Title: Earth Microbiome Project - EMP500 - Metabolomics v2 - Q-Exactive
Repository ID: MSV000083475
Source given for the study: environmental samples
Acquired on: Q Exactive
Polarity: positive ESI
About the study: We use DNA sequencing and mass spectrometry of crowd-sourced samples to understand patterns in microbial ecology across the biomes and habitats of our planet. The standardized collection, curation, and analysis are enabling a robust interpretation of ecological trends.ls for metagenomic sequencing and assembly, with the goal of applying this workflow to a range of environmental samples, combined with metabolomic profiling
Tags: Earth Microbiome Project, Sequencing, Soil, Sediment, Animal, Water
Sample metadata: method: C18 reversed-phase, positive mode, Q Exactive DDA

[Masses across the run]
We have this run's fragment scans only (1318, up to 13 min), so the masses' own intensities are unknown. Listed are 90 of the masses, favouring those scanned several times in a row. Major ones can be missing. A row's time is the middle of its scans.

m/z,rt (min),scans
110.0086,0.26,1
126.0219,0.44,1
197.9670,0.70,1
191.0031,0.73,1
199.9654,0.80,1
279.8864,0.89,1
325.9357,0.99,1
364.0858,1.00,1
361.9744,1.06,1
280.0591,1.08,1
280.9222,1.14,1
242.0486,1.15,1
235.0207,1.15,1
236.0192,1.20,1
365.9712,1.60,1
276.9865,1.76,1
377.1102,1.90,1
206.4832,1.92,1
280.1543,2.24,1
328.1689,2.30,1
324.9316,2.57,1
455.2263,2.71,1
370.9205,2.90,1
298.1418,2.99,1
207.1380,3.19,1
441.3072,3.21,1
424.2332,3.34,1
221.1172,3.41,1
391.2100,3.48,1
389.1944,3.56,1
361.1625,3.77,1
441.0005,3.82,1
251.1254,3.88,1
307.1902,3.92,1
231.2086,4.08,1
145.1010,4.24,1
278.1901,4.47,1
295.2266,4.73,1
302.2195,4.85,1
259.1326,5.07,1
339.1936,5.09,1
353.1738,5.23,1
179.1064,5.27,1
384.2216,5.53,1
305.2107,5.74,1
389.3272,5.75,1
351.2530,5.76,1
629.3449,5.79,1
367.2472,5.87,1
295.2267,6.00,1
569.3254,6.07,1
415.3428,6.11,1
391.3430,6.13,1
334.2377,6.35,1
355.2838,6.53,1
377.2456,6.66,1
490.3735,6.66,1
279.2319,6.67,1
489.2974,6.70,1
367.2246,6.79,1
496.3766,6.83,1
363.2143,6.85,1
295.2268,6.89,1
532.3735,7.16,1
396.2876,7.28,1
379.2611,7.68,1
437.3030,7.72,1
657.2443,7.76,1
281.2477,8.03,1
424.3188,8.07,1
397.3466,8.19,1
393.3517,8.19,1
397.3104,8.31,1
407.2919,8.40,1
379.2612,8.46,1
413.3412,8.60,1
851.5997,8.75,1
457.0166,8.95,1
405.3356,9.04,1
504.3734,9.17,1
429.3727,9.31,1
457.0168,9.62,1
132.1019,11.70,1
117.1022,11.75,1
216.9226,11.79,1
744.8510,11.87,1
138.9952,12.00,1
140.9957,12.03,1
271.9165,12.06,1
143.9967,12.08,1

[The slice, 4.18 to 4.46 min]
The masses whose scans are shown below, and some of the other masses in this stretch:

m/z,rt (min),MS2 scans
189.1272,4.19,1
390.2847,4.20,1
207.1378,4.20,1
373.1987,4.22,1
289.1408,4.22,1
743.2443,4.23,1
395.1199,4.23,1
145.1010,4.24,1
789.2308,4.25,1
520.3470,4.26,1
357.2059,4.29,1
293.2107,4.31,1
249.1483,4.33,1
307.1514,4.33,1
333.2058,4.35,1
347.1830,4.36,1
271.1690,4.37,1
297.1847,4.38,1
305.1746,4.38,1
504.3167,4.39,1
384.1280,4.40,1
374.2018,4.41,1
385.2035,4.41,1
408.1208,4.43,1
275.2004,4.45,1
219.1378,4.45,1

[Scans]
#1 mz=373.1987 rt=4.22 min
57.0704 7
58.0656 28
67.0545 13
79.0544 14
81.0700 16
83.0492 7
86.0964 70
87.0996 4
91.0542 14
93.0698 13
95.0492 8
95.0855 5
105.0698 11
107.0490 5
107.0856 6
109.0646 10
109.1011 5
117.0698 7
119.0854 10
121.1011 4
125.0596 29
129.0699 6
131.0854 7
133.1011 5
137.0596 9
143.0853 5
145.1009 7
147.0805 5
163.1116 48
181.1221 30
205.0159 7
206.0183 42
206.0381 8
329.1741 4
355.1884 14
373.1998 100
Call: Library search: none. No formula scored well. Neutral losses: H2O to 355.1884. Small ions: 163.1116 C11H15O+, 145.1009 C11H13+, 143.0853 C11H11+, 133.1011 C10H13+, 131.0854 C10H11+, 129.0699 C10H9+, 125.0596 C7H9O2+, 121.1011 C9H13+, 119.0854 C9H11+, 117.0698 C9H9+, 109.1011 C8H13+, 109.0646 C7H9O+, 107.0856 C8H11+, 107.0490 C7H7O+, 105.0698 C8H9+, 95.0855 C7H11+, 95.0492 C6H7O+, 93.0698 C7H9+, 91.0542 C7H7+, 86.0964 C5H12N+, 83.0492 C5H7O+, 81.0700 C6H9+, 79.0544 C6H7+, 67.0545 C5H7+, 58.0656 C3H8N+, 57.0704 C4H9+.

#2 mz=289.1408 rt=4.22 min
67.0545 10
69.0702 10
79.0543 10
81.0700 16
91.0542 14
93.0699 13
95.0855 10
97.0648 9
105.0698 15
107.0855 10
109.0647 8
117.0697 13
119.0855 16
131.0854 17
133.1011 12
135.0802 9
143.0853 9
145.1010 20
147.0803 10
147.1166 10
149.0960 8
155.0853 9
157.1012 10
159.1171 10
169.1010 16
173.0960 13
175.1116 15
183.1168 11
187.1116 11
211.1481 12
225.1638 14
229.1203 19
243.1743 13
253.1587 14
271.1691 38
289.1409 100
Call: Likely formula C15H22O4 ([M+Na]+, ion C15H22NaO4+). Confidence 0.93.
Peaks: 67.0545 C5H7+ | 69.0702 C5H9+ | 79.0543 C6H7+ | 81.0700 C6H9+ | 91.0542 C7H7+ | 93.0699 C7H9+ | 95.0855 C7H11+ | 97.0648 C6H9O+ | 105.0698 C8H9+ | 107.0855 C8H11+ | 109.0647 C7H9O+ | 117.0697 C9H9+ | 119.0855 C9H11+ | 131.0854 C10H11+ | 133.1011 C10H13+ | 135.0802 C9H11O+ | 143.0853 C11H11+ | 145.1010 C11H13+ | 147.0803 C10H11O+ | 147.1166 C11H15+ | 149.0960 C10H13O+ | 155.0853 C12H11+ | 157.1012 C12H13+ | 159.1171 C12H15+ | 169.1010 C13H13+ | 173.0960 C12H13O+ | 175.1116 C12H15O+ | 183.1168 C14H15+ | 187.1116 C13H15O+ | 229.1203 C13H18NaO2+ | 289.1409 C15H22NaO4+ (precursor)

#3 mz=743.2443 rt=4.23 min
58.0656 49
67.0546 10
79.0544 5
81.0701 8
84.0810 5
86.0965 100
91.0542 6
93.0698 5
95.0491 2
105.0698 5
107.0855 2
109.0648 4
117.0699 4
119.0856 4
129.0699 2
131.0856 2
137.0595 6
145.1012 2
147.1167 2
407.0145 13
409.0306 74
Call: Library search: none. Formula candidates: C39H39N2O13+ 0.28. Small ions: 91.0542 C7H7+, 86.0965 C5H12N+, 81.0701 C6H9+, 79.0544 C6H7+, 67.0546 C5H7+, 58.0656 C3H8N+.

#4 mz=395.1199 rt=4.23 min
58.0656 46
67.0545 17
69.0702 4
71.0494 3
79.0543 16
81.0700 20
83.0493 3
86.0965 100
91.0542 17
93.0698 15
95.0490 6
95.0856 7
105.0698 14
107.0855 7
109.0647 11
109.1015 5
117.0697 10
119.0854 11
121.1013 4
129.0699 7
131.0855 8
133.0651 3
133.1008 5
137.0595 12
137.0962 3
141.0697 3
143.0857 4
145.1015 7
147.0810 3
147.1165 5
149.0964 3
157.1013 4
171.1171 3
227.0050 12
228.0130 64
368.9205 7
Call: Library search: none. Formula candidates: C16H19N4O8+ 0.51; C19H18F3N2O4+ 0.17. Top candidate: [M+H]+ of C16H18N4O8. If C16H19N4O8+: fragments: 228.0130 C8H6NO7+, 147.1165 C11H15+, 145.1015 C11H13+, 143.0857 C11H11+, 137.0595 C8H9O2+, 133.1008 C10H13+, 131.0855 C10H11+, 129.0699 C10H9+, 121.1013 C9H13+, 119.0854 C9H11+, 117.0697 C9H9+, 109.1015 C8H13+, 109.0647 C7H9O+, 107.0855 C8H11+, 105.0698 C8H9+, 95.0856 C7H11+, 95.0490 C6H7O+, 93.0698 C7H9+, 91.0542 C7H7+, 86.0965 C5H12N+, 81.0700 C6H9+, 79.0543 C6H7+, 69.0702 C5H9+, 67.0545 C5H7+, 58.0656 C3H8N+.

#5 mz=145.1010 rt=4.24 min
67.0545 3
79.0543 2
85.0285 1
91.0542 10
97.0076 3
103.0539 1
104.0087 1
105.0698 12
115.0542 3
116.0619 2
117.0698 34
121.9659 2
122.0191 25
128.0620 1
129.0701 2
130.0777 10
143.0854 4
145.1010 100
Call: The ion is C11H13+. Confidence 1.00.
Possible structures for C11H14O [M+H-H2O]+ (probability): 4-methyl-1,2,3,4-tetrahydronaphthalen-1-ol, CC1CCC(O)c2ccccc21: 0.04 | 1-methyl-3,4-dihydro-2H-naphthalen-1-ol, CC1(O)CCCc2ccccc21: 0.04 | 2,2-dimethyl-1,3-dihydroinden-1-ol, CC1(C)Cc2ccccc2C1O: 0.03 | none of these: 0.89
Peaks: 67.0545 C5H7+ | 79.0543 C6H7+ | 91.0542 C7H7+ | 105.0698 C8H9+ | 115.0542 C9H7+ | 117.0698 C9H9+ | 129.0701 C10H9+ | 130.0777 C10H10+• | 145.1010 C11H13+ (precursor)

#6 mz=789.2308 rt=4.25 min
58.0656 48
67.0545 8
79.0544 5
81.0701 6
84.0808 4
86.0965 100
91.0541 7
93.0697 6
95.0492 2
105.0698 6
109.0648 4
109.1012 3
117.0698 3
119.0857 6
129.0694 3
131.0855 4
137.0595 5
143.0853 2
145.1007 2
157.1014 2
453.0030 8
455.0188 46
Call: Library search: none. No formula scored well. Small ions: 119.0857 C9H11+, 105.0698 C8H9+, 93.0697 C7H9+, 91.0541 C7H7+, 86.0965 C5H12N+, 81.0701 C6H9+, 67.0545 C5H7+, 58.0656 C3H8N+.

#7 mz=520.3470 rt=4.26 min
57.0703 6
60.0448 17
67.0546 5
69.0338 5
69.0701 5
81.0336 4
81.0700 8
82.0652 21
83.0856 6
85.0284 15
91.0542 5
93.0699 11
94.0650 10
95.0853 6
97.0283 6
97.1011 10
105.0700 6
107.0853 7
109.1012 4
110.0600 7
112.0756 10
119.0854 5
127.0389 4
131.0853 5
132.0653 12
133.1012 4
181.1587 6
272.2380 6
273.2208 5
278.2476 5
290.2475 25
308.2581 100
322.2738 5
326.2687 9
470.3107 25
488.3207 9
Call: Likely formula C26H49NO9 ([M+H]+, ion C26H50NO9+). Confidence 0.76.
Peaks: 57.0703 C4H9+ | 60.0448 C2H6NO+ | 67.0546 C5H7+ | 69.0338 C4H5O+ | 69.0701 C5H9+ | 81.0700 C6H9+ | 82.0652 C5H8N+ | 83.0856 C6H11+ | 85.0284 C4H5O2+ | 91.0542 C7H7+ | 93.0699 C7H9+ | 94.0650 C6H8N+ | 95.0853 C7H11+ | 97.0283 C5H5O2+ | 97.1011 C7H13+ | 105.0700 C8H9+ | 107.0853 C8H11+ | 109.1012 C8H13+ | 110.0600 C6H8NO+ | 112.0756 C6H10NO+ | 119.0854 C9H11+ | 131.0853 C10H11+ | 132.0653 C5H10NO3+ | 181.1587 C12H21O+ | 272.2380 C19H30N+ | 273.2208 C19H29O+ | 278.2476 C18H32NO+ | 308.2581 C19H34NO2+ | 322.2738 C20H36NO2+ | 326.2687 C19H36NO3+ | 470.3107 C25H44NO7+ | 488.3207 C25H46NO8+

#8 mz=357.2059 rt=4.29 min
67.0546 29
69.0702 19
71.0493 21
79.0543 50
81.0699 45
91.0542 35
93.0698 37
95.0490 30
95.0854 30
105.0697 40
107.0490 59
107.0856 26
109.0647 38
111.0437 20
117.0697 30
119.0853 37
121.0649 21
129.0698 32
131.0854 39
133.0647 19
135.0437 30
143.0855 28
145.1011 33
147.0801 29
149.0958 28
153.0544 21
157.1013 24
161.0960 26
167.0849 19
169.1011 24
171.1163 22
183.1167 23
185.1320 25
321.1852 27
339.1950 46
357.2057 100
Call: The ion is C22H29O4+. Confidence 0.94.
Peaks: 67.0546 C5H7+ | 69.0702 C5H9+ | 71.0493 C4H7O+ | 79.0543 C6H7+ | 81.0699 C6H9+ | 91.0542 C7H7+ | 93.0698 C7H9+ | 95.0490 C6H7O+ | 95.0854 C7H11+ | 105.0697 C8H9+ | 107.0490 C7H7O+ | 107.0856 C8H11+ | 109.0647 C7H9O+ | 111.0437 C6H7O2+ | 117.0697 C9H9+ | 119.0853 C9H11+ | 121.0649 C8H9O+ | 129.0698 C10H9+ | 131.0854 C10H11+ | 133.0647 C9H9O+ | 135.0437 C8H7O2+ | 143.0855 C11H11+ | 145.1011 C11H13+ | 147.0801 C10H11O+ | 149.0958 C10H13O+ | 153.0544 C8H9O3+ | 157.1013 C12H13+ | 161.0960 C11H13O+ | 167.0849 C13H11+ | 169.1011 C13H13+ | 171.1163 C13H15+ | 183.1167 C14H15+ | 185.1320 C14H17+ | 321.1852 C22H25O2+ | 339.1950 C22H27O3+ | 357.2057 C22H29O4+ (precursor)

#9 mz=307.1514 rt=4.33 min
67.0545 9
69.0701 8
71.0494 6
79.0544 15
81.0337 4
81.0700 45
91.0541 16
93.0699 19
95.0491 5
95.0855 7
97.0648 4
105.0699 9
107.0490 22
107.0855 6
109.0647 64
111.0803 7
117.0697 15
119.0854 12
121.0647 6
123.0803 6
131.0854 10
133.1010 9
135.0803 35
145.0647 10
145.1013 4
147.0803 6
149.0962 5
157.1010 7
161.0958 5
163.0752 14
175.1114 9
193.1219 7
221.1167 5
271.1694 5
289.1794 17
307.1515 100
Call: Likely formula C15H24O5 ([M+Na]+, ion C15H24NaO5+). Confidence 0.89.
Peaks: 67.0545 C5H7+ | 69.0701 C5H9+ | 71.0494 C4H7O+ | 79.0544 C6H7+ | 81.0337 C5H5O+ | 81.0700 C6H9+ | 91.0541 C7H7+ | 93.0699 C7H9+ | 95.0491 C6H7O+ | 95.0855 C7H11+ | 97.0648 C6H9O+ | 105.0699 C8H9+ | 107.0490 C7H7O+ | 107.0855 C8H11+ | 109.0647 C7H9O+ | 111.0803 C7H11O+ | 117.0697 C9H9+ | 119.0854 C9H11+ | 121.0647 C8H9O+ | 123.0803 C8H11O+ | 131.0854 C10H11+ | 133.1010 C10H13+ | 135.0803 C9H11O+ | 145.0647 C10H9O+ | 145.1013 C11H13+ | 147.0803 C10H11O+ | 149.0962 C10H13O+ | 157.1010 C12H13+ | 161.0958 C11H13O+ | 163.0752 C10H11O2+ | 175.1114 C12H15O+ | 193.1219 C12H17O2+ | 221.1167 C13H17O3+ | 307.1515 C15H24NaO5+ (precursor)

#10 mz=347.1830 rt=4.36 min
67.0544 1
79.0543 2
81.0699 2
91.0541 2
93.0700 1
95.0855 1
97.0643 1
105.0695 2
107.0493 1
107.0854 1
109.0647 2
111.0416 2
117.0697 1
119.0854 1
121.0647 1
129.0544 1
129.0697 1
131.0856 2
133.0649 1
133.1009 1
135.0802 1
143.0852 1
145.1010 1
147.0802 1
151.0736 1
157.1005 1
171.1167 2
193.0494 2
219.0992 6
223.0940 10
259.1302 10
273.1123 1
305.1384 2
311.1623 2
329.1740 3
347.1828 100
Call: Likely formula C18H28O5 ([M+Na]+, ion C18H28NaO5+). Confidence 0.87.
Peaks: 67.0544 C5H7+ | 79.0543 C6H7+ | 81.0699 C6H9+ | 91.0541 C7H7+ | 93.0700 C7H9+ | 95.0855 C7H11+ | 97.0643 C6H9O+ | 105.0695 C8H9+ | 107.0493 C7H7O+ | 107.0854 C8H11+ | 109.0647 C7H9O+ | 111.0416 C4H8NaO2+ | 117.0697 C9H9+ | 119.0854 C9H11+ | 121.0647 C8H9O+ | 129.0544 C6H9O3+ | 129.0697 C10H9+ | 131.0856 C10H11+ | 133.0649 C9H9O+ | 133.1009 C10H13+ | 135.0802 C9H11O+ | 143.0852 C11H11+ | 145.1010 C11H13+ | 147.0802 C10H11O+ | 151.0736 C7H12NaO2+ | 157.1005 C12H13+ | 171.1167 C13H15+ | 193.0494 C10H9O4+ | 219.0992 C11H16NaO3+ | 223.0940 C10H16NaO4+ | 259.1302 C14H20NaO3+ | 347.1828 C18H28NaO5+ (precursor)

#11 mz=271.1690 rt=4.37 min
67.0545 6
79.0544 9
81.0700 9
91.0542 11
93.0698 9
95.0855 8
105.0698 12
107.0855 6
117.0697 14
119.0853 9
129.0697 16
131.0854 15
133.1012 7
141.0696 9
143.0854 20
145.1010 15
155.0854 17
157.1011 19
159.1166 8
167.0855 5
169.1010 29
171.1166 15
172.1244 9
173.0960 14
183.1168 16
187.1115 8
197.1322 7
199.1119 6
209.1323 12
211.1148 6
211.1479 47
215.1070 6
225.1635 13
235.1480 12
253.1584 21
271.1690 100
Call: The ion is C18H23O2+. Confidence 1.00.
Peaks: 67.0545 C5H7+ | 79.0544 C6H7+ | 81.0700 C6H9+ | 91.0542 C7H7+ | 93.0698 C7H9+ | 95.0855 C7H11+ | 105.0698 C8H9+ | 107.0855 C8H11+ | 117.0697 C9H9+ | 119.0853 C9H11+ | 129.0697 C10H9+ | 131.0854 C10H11+ | 133.1012 C10H13+ | 141.0696 C11H9+ | 143.0854 C11H11+ | 145.1010 C11H13+ | 155.0854 C12H11+ | 157.1011 C12H13+ | 159.1166 C12H15+ | 167.0855 C13H11+ | 169.1010 C13H13+ | 171.1166 C13H15+ | 172.1244 C13H16+• | 173.0960 C12H13O+ | 183.1168 C14H15+ | 187.1115 C13H15O+ | 197.1322 C15H17+ | 199.1119 C14H15O+ | 209.1323 C16H17+ | 211.1479 C16H19+ | 215.1070 C14H15O2+ | 225.1635 C17H21+ | 235.1480 C18H19+ | 253.1584 C18H21O+ | 271.1690 C18H23O2+ (precursor)

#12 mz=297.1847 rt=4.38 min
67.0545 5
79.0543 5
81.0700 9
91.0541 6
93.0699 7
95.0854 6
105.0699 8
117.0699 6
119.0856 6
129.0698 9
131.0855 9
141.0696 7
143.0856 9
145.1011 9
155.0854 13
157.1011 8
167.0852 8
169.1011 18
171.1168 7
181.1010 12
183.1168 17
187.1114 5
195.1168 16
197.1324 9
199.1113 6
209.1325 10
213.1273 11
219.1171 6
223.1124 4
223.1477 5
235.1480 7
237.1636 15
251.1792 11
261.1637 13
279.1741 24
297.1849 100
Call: The ion is C20H25O2+. Confidence 1.00.
Peaks: 67.0545 C5H7+ | 79.0543 C6H7+ | 81.0700 C6H9+ | 91.0541 C7H7+ | 93.0699 C7H9+ | 95.0854 C7H11+ | 105.0699 C8H9+ | 117.0699 C9H9+ | 119.0856 C9H11+ | 129.0698 C10H9+ | 131.0855 C10H11+ | 141.0696 C11H9+ | 143.0856 C11H11+ | 145.1011 C11H13+ | 155.0854 C12H11+ | 157.1011 C12H13+ | 167.0852 C13H11+ | 169.1011 C13H13+ | 171.1168 C13H15+ | 181.1010 C14H13+ | 183.1168 C14H15+ | 187.1114 C13H15O+ | 195.1168 C15H15+ | 197.1324 C15H17+ | 199.1113 C14H15O+ | 209.1325 C16H17+ | 213.1273 C15H17O+ | 219.1171 C17H15+ | 223.1124 C16H15O+ | 223.1477 C17H19+ | 235.1480 C18H19+ | 237.1636 C18H21+ | 251.1792 C19H23+ | 261.1637 C20H21+ | 279.1741 C20H23O+ | 297.1849 C20H25O2+ (precursor)

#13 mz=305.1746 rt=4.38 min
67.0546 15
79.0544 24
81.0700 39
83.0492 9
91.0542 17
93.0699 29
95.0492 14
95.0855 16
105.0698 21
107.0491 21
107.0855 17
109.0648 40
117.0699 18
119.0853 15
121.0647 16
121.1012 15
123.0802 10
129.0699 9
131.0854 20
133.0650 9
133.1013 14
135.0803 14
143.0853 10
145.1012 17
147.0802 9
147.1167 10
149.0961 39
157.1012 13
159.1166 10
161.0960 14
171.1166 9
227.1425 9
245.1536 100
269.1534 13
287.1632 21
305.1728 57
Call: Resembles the [M+H-H2O]+ spectrum of 12,15-dihydroxy-7-methyl-8-oxabicyclo[11.3.0]hexadeca-2,10-dien-9-one (CC1CCCC=CC2CC(O)CC2C(O)C=CC(=O)O1, m/z 263.1642); the precursor differs by +C2H2O. That gives C18H25O4+. Likely change: an acetyl group added. The scaffold is a hypothesis.
Peaks: 67.0546 C5H7+ | 79.0544 C6H7+ | 81.0700 C6H9+ | 83.0492 C5H7O+ | 91.0542 C7H7+ | 93.0699 C7H9+ | 95.0492 C6H7O+ | 95.0855 C7H11+ | 105.0698 C8H9+ | 107.0491 C7H7O+ | 107.0855 C8H11+ | 109.0648 C7H9O+ | 117.0699 C9H9+ | 119.0853 C9H11+ | 121.0647 C8H9O+ | 121.1012 C9H13+ | 123.0802 C8H11O+ | 129.0699 C10H9+ | 131.0854 C10H11+ | 133.0650 C9H9O+ | 133.1013 C10H13+ | 135.0803 C9H11O+ | 143.0853 C11H11+ | 145.1012 C11H13+ | 147.0802 C10H11O+ | 147.1167 C11H15+ | 149.0961 C10H13O+ | 157.1012 C12H13+ | 159.1166 C12H15+ | 161.0960 C11H13O+ | 171.1166 C13H15+ | 227.1425 C16H19O+ | 245.1536 C16H21O2+ | 269.1534 C18H21O2+ | 287.1632 C18H23O3+ | 305.1728 C18H25O4+ (precursor)

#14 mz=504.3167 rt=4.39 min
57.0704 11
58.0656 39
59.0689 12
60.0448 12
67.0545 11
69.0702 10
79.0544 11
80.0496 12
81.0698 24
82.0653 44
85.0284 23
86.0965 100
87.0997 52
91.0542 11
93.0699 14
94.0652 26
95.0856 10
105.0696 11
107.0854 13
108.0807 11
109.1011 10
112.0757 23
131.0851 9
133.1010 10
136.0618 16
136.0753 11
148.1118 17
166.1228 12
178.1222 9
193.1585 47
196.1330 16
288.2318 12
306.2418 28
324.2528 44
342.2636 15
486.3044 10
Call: Best ion formula, uncertain: C25H46NO9+. Confidence 0.54.
Peaks: 57.0704 C4H9+ | 58.0656 C3H8N+ | 60.0448 C2H6NO+ | 67.0545 C5H7+ | 69.0702 C5H9+ | 79.0544 C6H7+ | 80.0496 C5H6N+ | 81.0698 C6H9+ | 82.0653 C5H8N+ | 85.0284 C4H5O2+ | 86.0965 C5H12N+ | 91.0542 C7H7+ | 93.0699 C7H9+ | 94.0652 C6H8N+ | 95.0856 C7H11+ | 105.0696 C8H9+ | 107.0854 C8H11+ | 108.0807 C7H10N+ | 109.1011 C8H13+ | 112.0757 C6H10NO+ | 131.0851 C10H11+ | 133.1010 C10H13+ | 136.0753 C8H10NO+ | 148.1118 C10H14N+ | 166.1228 C10H16NO+ | 178.1222 C11H16NO+ | 193.1585 C13H21O+ | 196.1330 C11H18NO2+ | 306.2418 C19H32NO2+ | 324.2528 C19H34NO3+ | 342.2636 C19H36NO4+ | 486.3044 C25H44NO8+

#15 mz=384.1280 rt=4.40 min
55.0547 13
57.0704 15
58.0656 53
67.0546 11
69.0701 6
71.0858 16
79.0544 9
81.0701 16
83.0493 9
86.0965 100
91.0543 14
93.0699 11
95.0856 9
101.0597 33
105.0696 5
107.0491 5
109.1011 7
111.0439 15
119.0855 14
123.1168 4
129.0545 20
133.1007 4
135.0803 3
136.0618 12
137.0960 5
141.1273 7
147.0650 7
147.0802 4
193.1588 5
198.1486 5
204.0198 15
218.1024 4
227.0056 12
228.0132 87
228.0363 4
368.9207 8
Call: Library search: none. Formula candidates: C17H22NO9+ 0.28; C17H27BrN3O2+ 0.12. Small ions: 147.0650 C6H11O4+, 141.1273 C9H17O+, 136.0618 C5H6N5+, 129.0545 C6H9O3+, 119.0855 C9H11+, 111.0439 C6H7O2+, 109.1011 C8H13+, 107.0491 C7H7O+, 101.0597 C5H9O2+, 95.0856 C7H11+, 93.0699 C7H9+, 91.0543 C7H7+, 86.0965 C5H12N+, 83.0493 C5H7O+, 81.0701 C6H9+, 79.0544 C6H7+, 71.0858 C5H11+, 69.0701 C5H9+, 67.0546 C5H7+, 58.0656 C3H8N+, 57.0704 C4H9+, 55.0547 C4H7+.

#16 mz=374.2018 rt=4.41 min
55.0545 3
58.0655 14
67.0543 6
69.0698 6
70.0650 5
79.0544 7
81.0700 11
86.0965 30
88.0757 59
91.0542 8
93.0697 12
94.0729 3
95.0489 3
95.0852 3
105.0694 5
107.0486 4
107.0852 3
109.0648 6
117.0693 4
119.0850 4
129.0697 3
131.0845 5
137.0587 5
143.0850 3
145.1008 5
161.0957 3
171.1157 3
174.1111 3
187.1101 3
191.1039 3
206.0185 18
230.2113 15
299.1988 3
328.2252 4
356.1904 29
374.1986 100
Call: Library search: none. Formula candidates: C14H32NO10+ 0.84. If C14H32NO10+: peaks explained: 356.1904 C14H30NO9+, 161.0957 C11H13O+, 145.1008 C11H13+, 143.0850 C11H11+, 131.0845 C10H11+, 129.0697 C10H9+, 119.0850 C9H11+, 117.0693 C9H9+, 109.0648 C7H9O+, 107.0852 C8H11+, 107.0486 C7H7O+, 105.0694 C8H9+, 95.0852 C7H11+, 95.0489 C6H7O+, 93.0697 C7H9+, 91.0542 C7H7+, 88.0757 C4H10NO+, 86.0965 C5H12N+, 81.0700 C6H9+, 79.0544 C6H7+, 70.0650 C4H8N+, 69.0698 C5H9+, 67.0543 C5H7+, 58.0655 C3H8N+, 55.0545 C4H7+. Neutral losses: H2O to 356.1904.

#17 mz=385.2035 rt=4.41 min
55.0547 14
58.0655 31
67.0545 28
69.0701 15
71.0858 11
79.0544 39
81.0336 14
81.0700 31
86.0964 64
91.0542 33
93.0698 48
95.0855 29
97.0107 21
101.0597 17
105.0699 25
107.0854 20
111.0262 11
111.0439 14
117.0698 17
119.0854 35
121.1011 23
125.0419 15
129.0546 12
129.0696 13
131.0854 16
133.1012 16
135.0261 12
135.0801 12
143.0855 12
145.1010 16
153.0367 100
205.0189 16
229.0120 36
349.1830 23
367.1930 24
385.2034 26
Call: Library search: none. No formula scored well. Neutral losses: H2O to 367.1930, 2 H2O to 349.1830. Small ions: 145.1010 C11H13+, 143.0855 C11H11+, 135.0801 C9H11O+, 133.1012 C10H13+, 131.0854 C10H11+, 129.0696 C10H9+, 129.0546 C6H9O3+, 121.1011 C9H13+, 119.0854 C9H11+, 117.0698 C9H9+, 111.0439 C6H7O2+, 107.0854 C8H11+, 105.0699 C8H9+, 101.0597 C5H9O2+, 95.0855 C7H11+, 93.0698 C7H9+, 91.0542 C7H7+, 86.0964 C5H12N+, 81.0700 C6H9+, 81.0336 C5H5O+, 79.0544 C6H7+, 71.0858 C5H11+, 69.0701 C5H9+, 67.0545 C5H7+, 58.0655 C3H8N+, 55.0547 C4H7+.

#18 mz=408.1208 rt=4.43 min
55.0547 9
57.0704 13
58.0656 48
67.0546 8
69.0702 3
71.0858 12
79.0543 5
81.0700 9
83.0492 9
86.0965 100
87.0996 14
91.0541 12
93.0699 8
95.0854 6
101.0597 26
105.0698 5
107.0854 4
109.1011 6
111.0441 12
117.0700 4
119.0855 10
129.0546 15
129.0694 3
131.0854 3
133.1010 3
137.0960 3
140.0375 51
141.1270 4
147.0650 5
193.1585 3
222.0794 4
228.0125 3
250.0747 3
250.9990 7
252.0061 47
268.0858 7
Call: Formula C16H20F3N3O4S ([M+H]+), rings plus double bonds: 7. No structure assigned.
Peaks: 55.0547 C4H7+ | 57.0704 C4H9+ | 58.0656 C3H8N+ | 67.0546 C5H7+ | 71.0858 C5H11+ | 79.0543 C6H7+ | 81.0700 C6H9+ | 83.0492 C5H7O+ | 86.0965 C5H12N+ | 91.0541 C7H7+ | 93.0699 C7H9+ | 95.0854 C7H11+ | 101.0597 C5H9O2+ | 105.0698 C8H9+ | 107.0854 C8H11+ | 109.1011 C8H13+ | 111.0441 C6H7O2+ | 117.0700 C9H9+ | 119.0855 C9H11+ | 129.0546 C6H9O3+ | 140.0375 C3H10NO3S+ | 141.1270 C9H17O+ | 147.0650 C6H11O4+ | 250.9990 C9H6F3O3S+ | 252.0061 C9H7F3O3S+•

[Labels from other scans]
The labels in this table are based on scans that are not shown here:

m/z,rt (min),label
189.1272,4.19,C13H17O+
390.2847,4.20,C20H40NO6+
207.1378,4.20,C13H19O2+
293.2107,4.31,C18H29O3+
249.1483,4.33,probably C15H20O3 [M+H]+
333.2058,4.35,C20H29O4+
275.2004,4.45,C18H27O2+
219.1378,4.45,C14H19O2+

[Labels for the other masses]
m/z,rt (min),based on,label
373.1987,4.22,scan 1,unknown
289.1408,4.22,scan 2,probably C15H22O4 [M+Na]+
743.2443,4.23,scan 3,unknown
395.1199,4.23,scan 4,unknown
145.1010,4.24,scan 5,C11H13+
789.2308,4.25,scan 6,unknown
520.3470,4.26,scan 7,probably C26H49NO9 [M+H]+
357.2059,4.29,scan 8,C22H29O4+
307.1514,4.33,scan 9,probably C15H24O5 [M+Na]+
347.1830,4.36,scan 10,probably C18H28O5 [M+Na]+
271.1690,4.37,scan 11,C18H23O2+
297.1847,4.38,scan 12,C20H25O2+
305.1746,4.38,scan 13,C18H25O4+
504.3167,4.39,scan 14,tentatively C25H46NO9+
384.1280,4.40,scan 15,unknown
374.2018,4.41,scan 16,unknown
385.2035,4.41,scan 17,unknown
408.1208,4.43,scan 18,probably C16H20F3N3O4S [M+H]+